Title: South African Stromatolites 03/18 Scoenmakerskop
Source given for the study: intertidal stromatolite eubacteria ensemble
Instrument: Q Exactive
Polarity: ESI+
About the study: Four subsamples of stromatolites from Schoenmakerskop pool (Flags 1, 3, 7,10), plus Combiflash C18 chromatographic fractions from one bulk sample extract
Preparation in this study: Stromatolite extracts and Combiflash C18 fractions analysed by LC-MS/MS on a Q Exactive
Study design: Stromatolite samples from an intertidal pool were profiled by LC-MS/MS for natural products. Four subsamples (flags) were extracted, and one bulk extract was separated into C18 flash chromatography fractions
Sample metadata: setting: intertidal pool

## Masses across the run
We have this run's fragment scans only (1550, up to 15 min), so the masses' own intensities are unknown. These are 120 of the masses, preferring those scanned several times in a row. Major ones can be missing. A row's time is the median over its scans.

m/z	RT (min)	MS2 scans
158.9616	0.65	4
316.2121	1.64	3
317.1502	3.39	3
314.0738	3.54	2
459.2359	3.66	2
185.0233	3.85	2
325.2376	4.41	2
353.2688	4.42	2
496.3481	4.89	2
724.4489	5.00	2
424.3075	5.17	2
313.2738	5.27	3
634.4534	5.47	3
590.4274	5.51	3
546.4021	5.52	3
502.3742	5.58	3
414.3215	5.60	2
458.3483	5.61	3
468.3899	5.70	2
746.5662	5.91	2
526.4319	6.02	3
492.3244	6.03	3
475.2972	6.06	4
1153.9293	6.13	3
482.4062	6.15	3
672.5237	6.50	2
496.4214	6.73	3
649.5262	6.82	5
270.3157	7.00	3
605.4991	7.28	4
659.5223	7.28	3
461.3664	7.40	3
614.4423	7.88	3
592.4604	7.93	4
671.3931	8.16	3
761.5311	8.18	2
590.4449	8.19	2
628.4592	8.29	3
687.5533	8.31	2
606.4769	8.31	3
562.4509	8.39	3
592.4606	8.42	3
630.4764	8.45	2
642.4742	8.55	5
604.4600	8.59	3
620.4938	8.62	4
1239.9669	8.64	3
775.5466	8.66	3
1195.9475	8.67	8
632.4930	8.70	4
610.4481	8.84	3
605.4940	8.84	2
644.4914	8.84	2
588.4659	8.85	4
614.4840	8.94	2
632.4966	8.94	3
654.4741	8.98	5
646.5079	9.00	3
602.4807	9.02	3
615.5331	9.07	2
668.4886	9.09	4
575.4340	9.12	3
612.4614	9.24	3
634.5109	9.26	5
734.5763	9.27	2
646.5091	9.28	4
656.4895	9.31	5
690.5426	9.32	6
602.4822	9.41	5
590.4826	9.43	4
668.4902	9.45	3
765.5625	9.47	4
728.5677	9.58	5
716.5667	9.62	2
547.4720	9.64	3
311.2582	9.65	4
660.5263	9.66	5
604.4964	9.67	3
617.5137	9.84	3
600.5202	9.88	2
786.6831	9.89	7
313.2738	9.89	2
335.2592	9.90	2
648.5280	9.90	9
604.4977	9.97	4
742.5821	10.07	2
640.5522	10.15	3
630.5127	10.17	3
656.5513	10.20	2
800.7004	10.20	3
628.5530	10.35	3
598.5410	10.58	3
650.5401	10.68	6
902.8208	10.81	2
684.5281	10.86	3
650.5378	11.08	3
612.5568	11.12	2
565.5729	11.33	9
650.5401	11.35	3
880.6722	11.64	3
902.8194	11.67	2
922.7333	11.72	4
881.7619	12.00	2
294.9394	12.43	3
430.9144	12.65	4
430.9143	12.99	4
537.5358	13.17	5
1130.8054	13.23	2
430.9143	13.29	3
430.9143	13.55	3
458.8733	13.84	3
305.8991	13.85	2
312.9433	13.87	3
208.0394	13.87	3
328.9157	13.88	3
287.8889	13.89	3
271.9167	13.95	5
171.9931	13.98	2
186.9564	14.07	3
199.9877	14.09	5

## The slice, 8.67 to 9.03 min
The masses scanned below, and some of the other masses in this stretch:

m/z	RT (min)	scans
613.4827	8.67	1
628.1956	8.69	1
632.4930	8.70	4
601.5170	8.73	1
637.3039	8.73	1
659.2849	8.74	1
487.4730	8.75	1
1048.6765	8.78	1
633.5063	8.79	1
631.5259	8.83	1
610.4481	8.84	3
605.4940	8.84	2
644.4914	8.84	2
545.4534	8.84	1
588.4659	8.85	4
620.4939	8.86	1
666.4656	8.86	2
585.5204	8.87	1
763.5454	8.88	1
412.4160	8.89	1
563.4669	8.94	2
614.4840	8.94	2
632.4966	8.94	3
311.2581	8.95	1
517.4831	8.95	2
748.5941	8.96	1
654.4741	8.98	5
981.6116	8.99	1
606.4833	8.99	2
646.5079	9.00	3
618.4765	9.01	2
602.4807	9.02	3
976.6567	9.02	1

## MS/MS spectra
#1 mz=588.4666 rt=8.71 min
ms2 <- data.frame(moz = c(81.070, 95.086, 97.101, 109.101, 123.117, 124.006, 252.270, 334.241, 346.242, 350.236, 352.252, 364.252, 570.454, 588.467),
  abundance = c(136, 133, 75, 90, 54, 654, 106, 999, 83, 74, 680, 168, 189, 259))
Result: [M+H]+ of C33H65NO5S; a weak lead is CCCCCCC=CCCCCCCCC(=O)NC(CS(=O)(=O)O)C(O)CCCCCCCCCCCCCC or something close to it. Class: Fatty Acyls.
Peak formulas, by exact mass:
  588.467 precursor
  570.454 C33H64NO4S+
  364.252 C18H38NO4S+
  352.252 C17H38NO4S+
  350.236 C17H36NO4S+
  346.242 C18H36NO3S+
  334.241 C17H36NO3S+
  252.270 C17H34N+
  124.006 C2H6NO3S+
  109.101 C8H13+
  97.101 C7H13+
  95.086 C7H11+
  81.070 C6H9+

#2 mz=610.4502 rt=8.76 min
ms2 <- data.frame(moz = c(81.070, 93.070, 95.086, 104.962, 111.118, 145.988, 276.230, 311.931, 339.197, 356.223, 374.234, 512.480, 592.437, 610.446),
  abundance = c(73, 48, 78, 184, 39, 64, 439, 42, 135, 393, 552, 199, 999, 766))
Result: Appears at about the same time as scan 1, and together they fit one molecule, C33H65NO5S, as [M+H]+ there and [M+Na]+ here. The ion is then C33H65NNaO5S+.
Structure candidates for C33H65NO5S [M+Na]+, most likely first:
  CCCCCCC=CCCCCCCCC(=O)NC(CS(=O)(=O)O)C(O)CCCCCCCCCCCCCC (0.33)
  not listed (0.67)
Peak formulas, by exact mass:
  610.446 precursor
  592.437 C33H63NNaO4S+
  512.480 C33H63NNaO+
  374.234 C17H37NNaO4S+
  356.223 C17H35NNaO3S+
  339.197 C17H32NaO3S+
  276.230 C16H31NNaO+
  145.988 C2H5NNaO3S+
  104.962 H2NaO3S+
  95.086 C7H11+
  93.070 C7H9+
  81.070 C6H9+

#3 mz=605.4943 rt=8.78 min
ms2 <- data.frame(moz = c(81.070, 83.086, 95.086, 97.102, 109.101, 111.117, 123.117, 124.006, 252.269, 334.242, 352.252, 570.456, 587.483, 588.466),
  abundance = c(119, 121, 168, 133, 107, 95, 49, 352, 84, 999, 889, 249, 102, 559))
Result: Elutes with scan 1, and the two masses fit one molecule, C33H65NO5S, as [M+H]+ there and [M+NH4]+ here. So this ion is probably C33H69N2O5S+.
Peak formulas, by exact mass:
  588.466 C33H66NO5S+
  587.483 C33H67N2O4S+
  570.456 C33H64NO4S+
  352.252 C17H38NO4S+
  334.242 C17H36NO3S+
  252.269 C17H34N+
  124.006 C2H6NO3S+
  111.117 C8H15+
  109.101 C8H13+
  97.102 C7H13+
  95.086 C7H11+
  83.086 C6H11+
  81.070 C6H9+

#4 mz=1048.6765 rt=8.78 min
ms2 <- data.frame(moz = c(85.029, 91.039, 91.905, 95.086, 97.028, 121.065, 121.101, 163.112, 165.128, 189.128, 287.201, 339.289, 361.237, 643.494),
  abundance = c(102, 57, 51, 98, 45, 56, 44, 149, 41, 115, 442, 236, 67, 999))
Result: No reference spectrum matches. Formula: undetermined. By mass alone: 163.112 C11H15O+, 121.065 C8H9O+, 95.086 C7H11+, 91.039 C3H7O3+, 85.029 C4H5O2+.

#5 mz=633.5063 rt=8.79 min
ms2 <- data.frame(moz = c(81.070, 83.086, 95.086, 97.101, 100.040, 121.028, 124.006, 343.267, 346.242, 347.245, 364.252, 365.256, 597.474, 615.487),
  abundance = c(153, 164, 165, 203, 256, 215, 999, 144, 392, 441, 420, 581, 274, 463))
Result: Best ion formula, uncertain: C34H69N2O8+.

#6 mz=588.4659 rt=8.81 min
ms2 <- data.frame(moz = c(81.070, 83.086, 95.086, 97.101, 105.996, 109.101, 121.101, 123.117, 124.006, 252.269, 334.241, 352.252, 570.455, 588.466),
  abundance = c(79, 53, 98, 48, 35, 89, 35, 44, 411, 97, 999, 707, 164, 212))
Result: [M+H]+ of C33H65NO5S; a weak lead is CCCCCCC=CCCCCCCCC(=O)NC(CS(=O)(=O)O)C(O)CCCCCCCCCCCCCC or something close to it. Class: Fatty Acyls.
Peak formulas, by exact mass:
  588.466 precursor
  570.455 C33H64NO4S+
  352.252 C17H38NO4S+
  334.241 C17H36NO3S+
  252.269 C17H34N+
  124.006 C2H6NO3S+
  109.101 C8H13+
  97.101 C7H13+
  95.086 C7H11+
  83.086 C6H11+
  81.070 C6H9+

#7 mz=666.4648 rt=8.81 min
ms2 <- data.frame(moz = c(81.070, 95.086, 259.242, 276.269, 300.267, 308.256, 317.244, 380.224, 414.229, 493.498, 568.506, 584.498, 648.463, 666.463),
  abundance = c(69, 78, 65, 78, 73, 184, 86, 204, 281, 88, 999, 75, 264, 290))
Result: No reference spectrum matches. Formula: undetermined. By mass alone: 95.086 C7H11+, 81.070 C6H9+.

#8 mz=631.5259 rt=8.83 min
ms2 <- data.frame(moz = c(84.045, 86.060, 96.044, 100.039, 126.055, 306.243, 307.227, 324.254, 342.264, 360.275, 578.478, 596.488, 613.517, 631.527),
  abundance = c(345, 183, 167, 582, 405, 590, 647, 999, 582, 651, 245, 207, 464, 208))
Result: Best ion formula, uncertain: C35H71N2O7+.
Peak formulas, by exact mass:
  631.527 precursor
  613.517 C35H69N2O6+
  596.488 C35H66NO6+
  578.478 C35H64NO5+
  360.275 C19H38NO5+
  342.264 C19H36NO4+
  324.254 C19H34NO3+
  307.227 C19H31O3+
  306.243 C19H32NO2+
  126.055 C6H8NO2+
  100.039 C4H6NO2+
  96.044 C5H6NO+
  86.060 C4H8NO+
  84.045 C4H6NO+

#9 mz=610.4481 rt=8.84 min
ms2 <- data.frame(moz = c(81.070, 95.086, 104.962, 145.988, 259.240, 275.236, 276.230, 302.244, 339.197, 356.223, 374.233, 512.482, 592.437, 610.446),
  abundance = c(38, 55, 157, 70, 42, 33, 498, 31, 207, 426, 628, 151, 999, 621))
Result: Elutes with scan 1, and the two masses fit one molecule, C33H65NO5S, as [M+H]+ there and [M+Na]+ here. So this ion is probably C33H65NNaO5S+.
Peak formulas, by exact mass:
  610.446 precursor
  592.437 C33H63NNaO4S+
  512.482 C33H63NNaO+
  374.233 C17H37NNaO4S+
  356.223 C17H35NNaO3S+
  339.197 C17H32NaO3S+
  276.230 C16H31NNaO+
  145.988 C2H5NNaO3S+
  104.962 H2NaO3S+
  95.086 C7H11+

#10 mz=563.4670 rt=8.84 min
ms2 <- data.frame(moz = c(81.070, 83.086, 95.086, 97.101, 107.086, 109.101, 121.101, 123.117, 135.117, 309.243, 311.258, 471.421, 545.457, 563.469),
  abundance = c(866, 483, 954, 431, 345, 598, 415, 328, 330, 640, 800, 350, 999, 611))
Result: Best ion formula, uncertain: C35H63O5+.
Peak formulas, by exact mass:
  563.469 precursor
  545.457 C35H61O4+
  471.421 C32H55O2+
  311.258 C19H35O3+
  309.243 C19H33O3+
  135.117 C10H15+
  109.101 C8H13+
  107.086 C8H11+
  97.101 C7H13+
  95.086 C7H11+
  83.086 C6H11+
  81.070 C6H9+

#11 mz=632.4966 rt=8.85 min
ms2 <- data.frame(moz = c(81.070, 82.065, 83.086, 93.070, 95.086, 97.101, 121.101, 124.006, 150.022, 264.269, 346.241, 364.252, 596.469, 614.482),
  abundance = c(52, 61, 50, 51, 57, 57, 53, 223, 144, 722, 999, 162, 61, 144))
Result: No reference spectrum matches. Formula: undetermined. By mass alone: 97.101 C7H13+, 95.086 C7H11+, 93.070 C7H9+, 82.065 C5H8N+, 81.070 C6H9+.

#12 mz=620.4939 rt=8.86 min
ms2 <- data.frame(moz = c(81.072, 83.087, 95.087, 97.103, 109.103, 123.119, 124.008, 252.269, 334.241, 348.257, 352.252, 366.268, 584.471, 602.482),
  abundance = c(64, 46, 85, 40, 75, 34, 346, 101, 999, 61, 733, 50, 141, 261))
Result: [M+H]+ of C34H69NO6S; a weak lead is Sulfobacin A, CC(C)CCCCCCCCCCCC(O)CC(=O)NC(CS(=O)(=O)O)C(O)CCCCCCCCCCCC(C)C or something close to it. Class: Fatty Acyls.
Peak formulas, by exact mass:
  602.482 C34H68NO5S+
  584.471 C34H66NO4S+
  366.268 C18H40NO4S+
  352.252 C17H38NO4S+
  348.257 C18H38NO3S+
  334.241 C17H36NO3S+
  252.269 C17H34N+

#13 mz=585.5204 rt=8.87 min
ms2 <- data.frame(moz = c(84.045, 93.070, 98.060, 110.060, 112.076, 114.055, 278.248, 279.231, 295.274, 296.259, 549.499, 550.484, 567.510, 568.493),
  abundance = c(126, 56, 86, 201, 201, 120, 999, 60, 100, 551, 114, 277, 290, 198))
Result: Ion formula C34H69N2O5+; adduct and structure open.
Peak formulas, by exact mass:
  568.493 C34H66NO5+
  567.510 C34H67N2O4+
  550.484 C34H64NO4+
  549.499 C34H65N2O3+
  296.259 C18H34NO2+
  295.274 C18H35N2O+
  279.231 C18H31O2+
  278.248 C18H32NO+
  114.055 C5H8NO2+
  112.076 C6H10NO+
  110.060 C6H8NO+
  98.060 C5H8NO+
  93.070 C7H9+
  84.045 C4H6NO+

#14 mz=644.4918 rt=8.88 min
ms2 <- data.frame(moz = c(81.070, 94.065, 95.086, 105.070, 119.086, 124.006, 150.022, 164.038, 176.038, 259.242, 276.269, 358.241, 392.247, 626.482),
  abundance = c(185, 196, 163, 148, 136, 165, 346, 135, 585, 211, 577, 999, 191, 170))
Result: Best ion formula, uncertain: C36H70NO6S+.
Structure candidates for C36H69NO6S [M+H]+, most likely first:
  CCCCCCCCCCC=CCCC=CC(O)C(CS(=O)(=O)O)NC(=O)C(O)CCCCCCCCCCCCCCC (0.09)
  CC(C)CCCCCCCC=CCCC=CC(O)C(CS(=O)(=O)O)NC(=O)CC(O)CCCCCCCCCCCC(C)C (in silico) (0.06)
  not listed (0.85)
Peak formulas, by exact mass:
  626.482 C36H68NO5S+
  392.247 C19H38NO5S+
  358.241 C19H36NO3S+
  276.269 C19H34N+
  259.242 C19H31+
  176.038 C6H10NO3S+
  164.038 C5H10NO3S+
  150.022 C4H8NO3S+
  124.006 C2H6NO3S+
  119.086 C9H11+
  105.070 C8H9+
  95.086 C7H11+
  94.065 C6H8N+
  81.070 C6H9+

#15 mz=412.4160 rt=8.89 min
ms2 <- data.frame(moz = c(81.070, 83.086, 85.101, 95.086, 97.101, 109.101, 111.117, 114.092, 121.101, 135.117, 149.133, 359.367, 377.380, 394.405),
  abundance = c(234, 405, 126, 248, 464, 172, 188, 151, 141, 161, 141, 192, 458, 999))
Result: Ion C26H54NO2+, likely [M+H]+ of C26H53NO2; structure open. Class: Fatty Acyls.
Peak formulas, by exact mass:
  394.405 C26H52NO+
  377.380 C26H49O+
  359.367 C26H47+
  149.133 C11H17+
  135.117 C10H15+
  114.092 C6H12NO+
  111.117 C8H15+
  109.101 C8H13+
  97.101 C7H13+
  95.086 C7H11+
  85.101 C6H13+
  83.086 C6H11+
  81.070 C6H9+

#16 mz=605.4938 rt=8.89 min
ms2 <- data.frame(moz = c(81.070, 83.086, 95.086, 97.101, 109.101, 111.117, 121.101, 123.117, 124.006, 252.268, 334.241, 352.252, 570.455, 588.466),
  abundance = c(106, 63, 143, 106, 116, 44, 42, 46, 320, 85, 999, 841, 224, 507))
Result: Appears at about the same time as scan 1, and the two masses fit one molecule, C33H65NO5S, as [M+H]+ there and [M+NH4]+ here. The ion is then C33H69N2O5S+.
Peak formulas, by exact mass:
  588.466 C33H66NO5S+
  570.455 C33H64NO4S+
  352.252 C17H38NO4S+
  334.241 C17H36NO3S+
  252.268 C17H34N+
  124.006 C2H6NO3S+
  111.117 C8H15+
  109.101 C8H13+
  97.101 C7H13+
  95.086 C7H11+
  83.086 C6H11+
  81.070 C6H9+

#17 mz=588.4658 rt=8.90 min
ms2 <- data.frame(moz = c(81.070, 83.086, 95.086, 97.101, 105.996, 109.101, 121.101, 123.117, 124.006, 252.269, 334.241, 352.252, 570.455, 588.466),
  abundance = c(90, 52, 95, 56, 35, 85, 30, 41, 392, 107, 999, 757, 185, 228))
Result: [M+H]+ of C33H65NO5S; a weak lead is CCCCCCC=CCCCCCCCC(=O)NC(CS(=O)(=O)O)C(O)CCCCCCCCCCCCCC or something close to it. Class: Fatty Acyls.
Peak formulas, by exact mass:
  588.466 precursor
  570.455 C33H64NO4S+
  352.252 C17H38NO4S+
  334.241 C17H36NO3S+
  252.269 C17H34N+
  124.006 C2H6NO3S+
  109.101 C8H13+
  97.101 C7H13+
  95.086 C7H11+
  83.086 C6H11+
  81.070 C6H9+

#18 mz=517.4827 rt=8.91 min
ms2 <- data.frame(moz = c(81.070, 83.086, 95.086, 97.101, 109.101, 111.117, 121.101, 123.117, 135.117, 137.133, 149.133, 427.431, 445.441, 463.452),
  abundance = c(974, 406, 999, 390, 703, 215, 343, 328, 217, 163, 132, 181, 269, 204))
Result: Ion C31H65O5+, likely [M+H]+ of C31H64O5; structure open. Class: Fatty Acyls.
Peak formulas, by exact mass:
  463.452 C31H59O2+
  445.441 C31H57O+
  427.431 C31H55+
  149.133 C11H17+
  137.133 C10H17+
  135.117 C10H15+
  111.117 C8H15+
  109.101 C8H13+
  97.101 C7H13+
  95.086 C7H11+
  83.086 C6H11+
  81.070 C6H9+

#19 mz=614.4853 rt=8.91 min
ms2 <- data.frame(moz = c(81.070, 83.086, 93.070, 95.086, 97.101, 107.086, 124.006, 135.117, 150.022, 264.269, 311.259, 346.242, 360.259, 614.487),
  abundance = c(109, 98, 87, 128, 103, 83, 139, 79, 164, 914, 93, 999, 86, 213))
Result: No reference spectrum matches. Formula: undetermined. By mass alone: 135.117 C10H15+, 107.086 C8H11+, 97.101 C7H13+, 95.086 C7H11+, 93.070 C7H9+, 83.086 C6H11+, 81.070 C6H9+.

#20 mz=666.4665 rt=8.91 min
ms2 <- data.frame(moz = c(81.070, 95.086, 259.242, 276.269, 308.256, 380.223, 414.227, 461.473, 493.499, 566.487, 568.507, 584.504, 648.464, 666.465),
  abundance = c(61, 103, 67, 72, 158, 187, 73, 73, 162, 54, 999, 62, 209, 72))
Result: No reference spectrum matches. Formula: undetermined. By mass alone: 95.086 C7H11+, 81.070 C6H9+.

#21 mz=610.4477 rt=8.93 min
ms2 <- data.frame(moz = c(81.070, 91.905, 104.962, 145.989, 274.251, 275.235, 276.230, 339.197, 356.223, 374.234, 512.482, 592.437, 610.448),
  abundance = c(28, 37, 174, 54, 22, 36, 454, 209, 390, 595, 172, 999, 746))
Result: This mass peaks at the same time as that of scan 1, and the two masses fit one molecule, C33H65NO5S, as [M+H]+ there and [M+Na]+ here. That would make the ion C33H65NNaO5S+.
Structure candidates for C33H65NO5S [M+Na]+, most likely first:
  CCCCCCC=CCCCCCCCC(=O)NC(CS(=O)(=O)O)C(O)CCCCCCCCCCCCCC (0.33)
  not listed (0.67)
Peak formulas, by exact mass:
  610.448 precursor
  592.437 C33H63NNaO4S+
  512.482 C33H63NNaO+
  374.234 C17H37NNaO4S+
  356.223 C17H35NNaO3S+
  339.197 C17H32NaO3S+
  276.230 C16H31NNaO+
  145.989 C2H5NNaO3S+
  104.962 H2NaO3S+

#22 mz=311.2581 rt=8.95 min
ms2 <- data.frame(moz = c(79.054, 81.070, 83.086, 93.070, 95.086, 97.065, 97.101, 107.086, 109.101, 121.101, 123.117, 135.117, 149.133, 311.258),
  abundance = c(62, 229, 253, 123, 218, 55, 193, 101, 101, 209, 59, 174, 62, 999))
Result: Ion formula C19H35O3+; adduct and structure open. Class: Glycerolipids.
Peak formulas, by exact mass:
  311.258 precursor
  149.133 C11H17+
  135.117 C10H15+
  109.101 C8H13+
  107.086 C8H11+
  97.101 C7H13+
  97.065 C6H9O+
  95.086 C7H11+
  93.070 C7H9+
  83.086 C6H11+
  81.070 C6H9+
  79.054 C6H7+

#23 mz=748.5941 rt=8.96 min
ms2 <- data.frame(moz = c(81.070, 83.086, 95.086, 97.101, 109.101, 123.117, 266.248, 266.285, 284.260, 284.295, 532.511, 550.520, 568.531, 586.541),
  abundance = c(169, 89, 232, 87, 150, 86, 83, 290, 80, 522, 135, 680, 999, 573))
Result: [M+H]+ of HexCer 35:0;O4, C41H81NO10.
Peak formulas, by exact mass:
  586.541 C35H72NO5+
  568.531 C35H70NO4+
  550.520 C35H68NO3+
  284.295 C18H38NO+
  266.285 C18H36N+
  266.248 C17H32NO+
  109.101 C8H13+
  97.101 C7H13+
  95.086 C7H11+
  83.086 C6H11+
  81.070 C6H9+

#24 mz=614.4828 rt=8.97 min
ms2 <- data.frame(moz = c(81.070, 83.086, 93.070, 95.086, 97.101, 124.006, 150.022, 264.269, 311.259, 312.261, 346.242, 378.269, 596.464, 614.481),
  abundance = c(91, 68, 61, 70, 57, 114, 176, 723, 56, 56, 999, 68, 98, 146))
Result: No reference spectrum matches. Formula: undetermined. By mass alone: 97.101 C7H13+, 95.086 C7H11+, 93.070 C7H9+, 83.086 C6H11+, 81.070 C6H9+.

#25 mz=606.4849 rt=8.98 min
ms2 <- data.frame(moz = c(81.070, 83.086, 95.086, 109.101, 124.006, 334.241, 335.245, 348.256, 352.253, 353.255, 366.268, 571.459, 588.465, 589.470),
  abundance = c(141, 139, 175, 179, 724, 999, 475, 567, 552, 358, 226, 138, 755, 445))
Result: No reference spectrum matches. Formula: undetermined. By mass alone: 109.101 C8H13+, 95.086 C7H11+, 83.086 C6H11+, 81.070 C6H9+.

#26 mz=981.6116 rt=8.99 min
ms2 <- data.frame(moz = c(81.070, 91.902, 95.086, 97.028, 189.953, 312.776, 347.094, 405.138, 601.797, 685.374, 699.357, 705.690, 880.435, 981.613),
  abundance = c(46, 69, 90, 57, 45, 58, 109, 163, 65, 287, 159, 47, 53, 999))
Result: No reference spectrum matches. Formula: undetermined. By mass alone: 97.028 C5H5O2+, 95.086 C7H11+, 81.070 C6H9+.

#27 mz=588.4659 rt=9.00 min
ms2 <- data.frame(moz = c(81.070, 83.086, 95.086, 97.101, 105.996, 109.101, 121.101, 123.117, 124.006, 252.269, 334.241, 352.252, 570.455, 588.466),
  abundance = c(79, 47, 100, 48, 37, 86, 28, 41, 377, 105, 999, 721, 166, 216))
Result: [M+H]+ of C33H65NO5S; a weak lead is CCCCCCC=CCCCCCCCC(=O)NC(CS(=O)(=O)O)C(O)CCCCCCCCCCCCCC or something close to it. Class: Fatty Acyls.
Peak formulas, by exact mass:
  588.466 precursor
  570.455 C33H64NO4S+
  352.252 C17H38NO4S+
  334.241 C17H36NO3S+
  252.269 C17H34N+
  124.006 C2H6NO3S+
  109.101 C8H13+
  97.101 C7H13+
  95.086 C7H11+
  83.086 C6H11+
  81.070 C6H9+

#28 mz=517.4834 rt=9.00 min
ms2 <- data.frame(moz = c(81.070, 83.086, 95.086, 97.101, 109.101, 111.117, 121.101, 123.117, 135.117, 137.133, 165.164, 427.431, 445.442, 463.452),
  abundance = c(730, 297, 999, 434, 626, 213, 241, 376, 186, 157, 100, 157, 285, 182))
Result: Ion C31H65O5+, likely [M+H]+ of C31H64O5; structure open. Class: Fatty Acyls.
Peak formulas, by exact mass:
  463.452 C31H59O2+
  445.442 C31H57O+
  427.431 C31H55+
  165.164 C12H21+
  137.133 C10H17+
  135.117 C10H15+
  111.117 C8H15+
  109.101 C8H13+
  97.101 C7H13+
  95.086 C7H11+
  83.086 C6H11+
  81.070 C6H9+

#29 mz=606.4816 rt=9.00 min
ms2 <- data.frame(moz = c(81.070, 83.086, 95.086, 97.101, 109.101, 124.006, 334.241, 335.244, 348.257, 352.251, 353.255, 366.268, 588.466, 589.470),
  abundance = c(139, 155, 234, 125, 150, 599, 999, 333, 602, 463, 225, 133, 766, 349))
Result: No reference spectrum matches. Formula: undetermined. By mass alone: 109.101 C8H13+, 97.101 C7H13+, 95.086 C7H11+, 83.086 C6H11+, 81.070 C6H9+.

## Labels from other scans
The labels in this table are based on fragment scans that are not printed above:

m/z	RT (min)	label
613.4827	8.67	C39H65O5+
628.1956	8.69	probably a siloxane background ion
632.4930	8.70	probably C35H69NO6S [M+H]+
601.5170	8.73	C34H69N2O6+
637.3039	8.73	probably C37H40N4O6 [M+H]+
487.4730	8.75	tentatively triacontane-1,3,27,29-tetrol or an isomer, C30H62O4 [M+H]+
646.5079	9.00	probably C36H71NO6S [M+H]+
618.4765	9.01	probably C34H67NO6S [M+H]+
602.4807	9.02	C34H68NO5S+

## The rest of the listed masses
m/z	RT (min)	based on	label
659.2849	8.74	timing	probably [M+Na]+ of the molecule that gives 637.3039 (C37H40N4O6)
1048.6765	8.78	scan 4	unlabelled
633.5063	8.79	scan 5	tentatively C34H69N2O8+
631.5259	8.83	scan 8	tentatively C35H71N2O7+
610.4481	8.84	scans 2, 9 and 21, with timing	probably [M+Na]+ of the molecule that gives 588.4659 (C33H65NO5S)
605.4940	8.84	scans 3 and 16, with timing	probably [M+NH4]+ of the molecule that gives 588.4659 (C33H65NO5S)
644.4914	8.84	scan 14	tentatively C36H70NO6S+
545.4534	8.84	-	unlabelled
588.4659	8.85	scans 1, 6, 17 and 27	tentatively CCCCCCC=CCCCCCCCC(=O)NC(CS(=O)(=O)O)C(O)CCCCCCCCCCCCCC or an isomer, C33H65NO5S [M+H]+
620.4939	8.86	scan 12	tentatively Sulfobacin A or an isomer, C34H69NO6S [M+H]+
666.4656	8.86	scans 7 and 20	unlabelled
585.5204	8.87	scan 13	C34H69N2O5+
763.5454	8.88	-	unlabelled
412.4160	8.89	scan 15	probably C26H53NO2 [M+H]+
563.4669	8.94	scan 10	tentatively C35H63O5+
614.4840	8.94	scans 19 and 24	unlabelled
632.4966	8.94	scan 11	unlabelled
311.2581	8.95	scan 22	C19H35O3+
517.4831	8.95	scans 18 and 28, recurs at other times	probably C31H64O5 [M+H]+ (perhaps background, or a peak's tail)
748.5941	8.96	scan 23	HexCer 35:0;O4, C41H81NO10 [M+H]+
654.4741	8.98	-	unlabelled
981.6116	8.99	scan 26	unlabelled
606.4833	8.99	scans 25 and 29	unlabelled
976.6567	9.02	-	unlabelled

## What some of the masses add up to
- At 8.73 min, 2 masses probably come from one molecule, C37H40N4O6: 637.3039 [M+H]+ and 659.2849 [M+Na]+.
- At 8.85 min, 3 masses probably come from one molecule, tentatively CCCCCCC=CCCCCCCCC(=O)NC(CS(=O)(=O)O)C(O)CCCCCCCCCCCCCC or an isomer (C33H65NO5S): 588.4659 [M+H]+, 610.4481 [M+Na]+ and 605.4940 [M+NH4]+.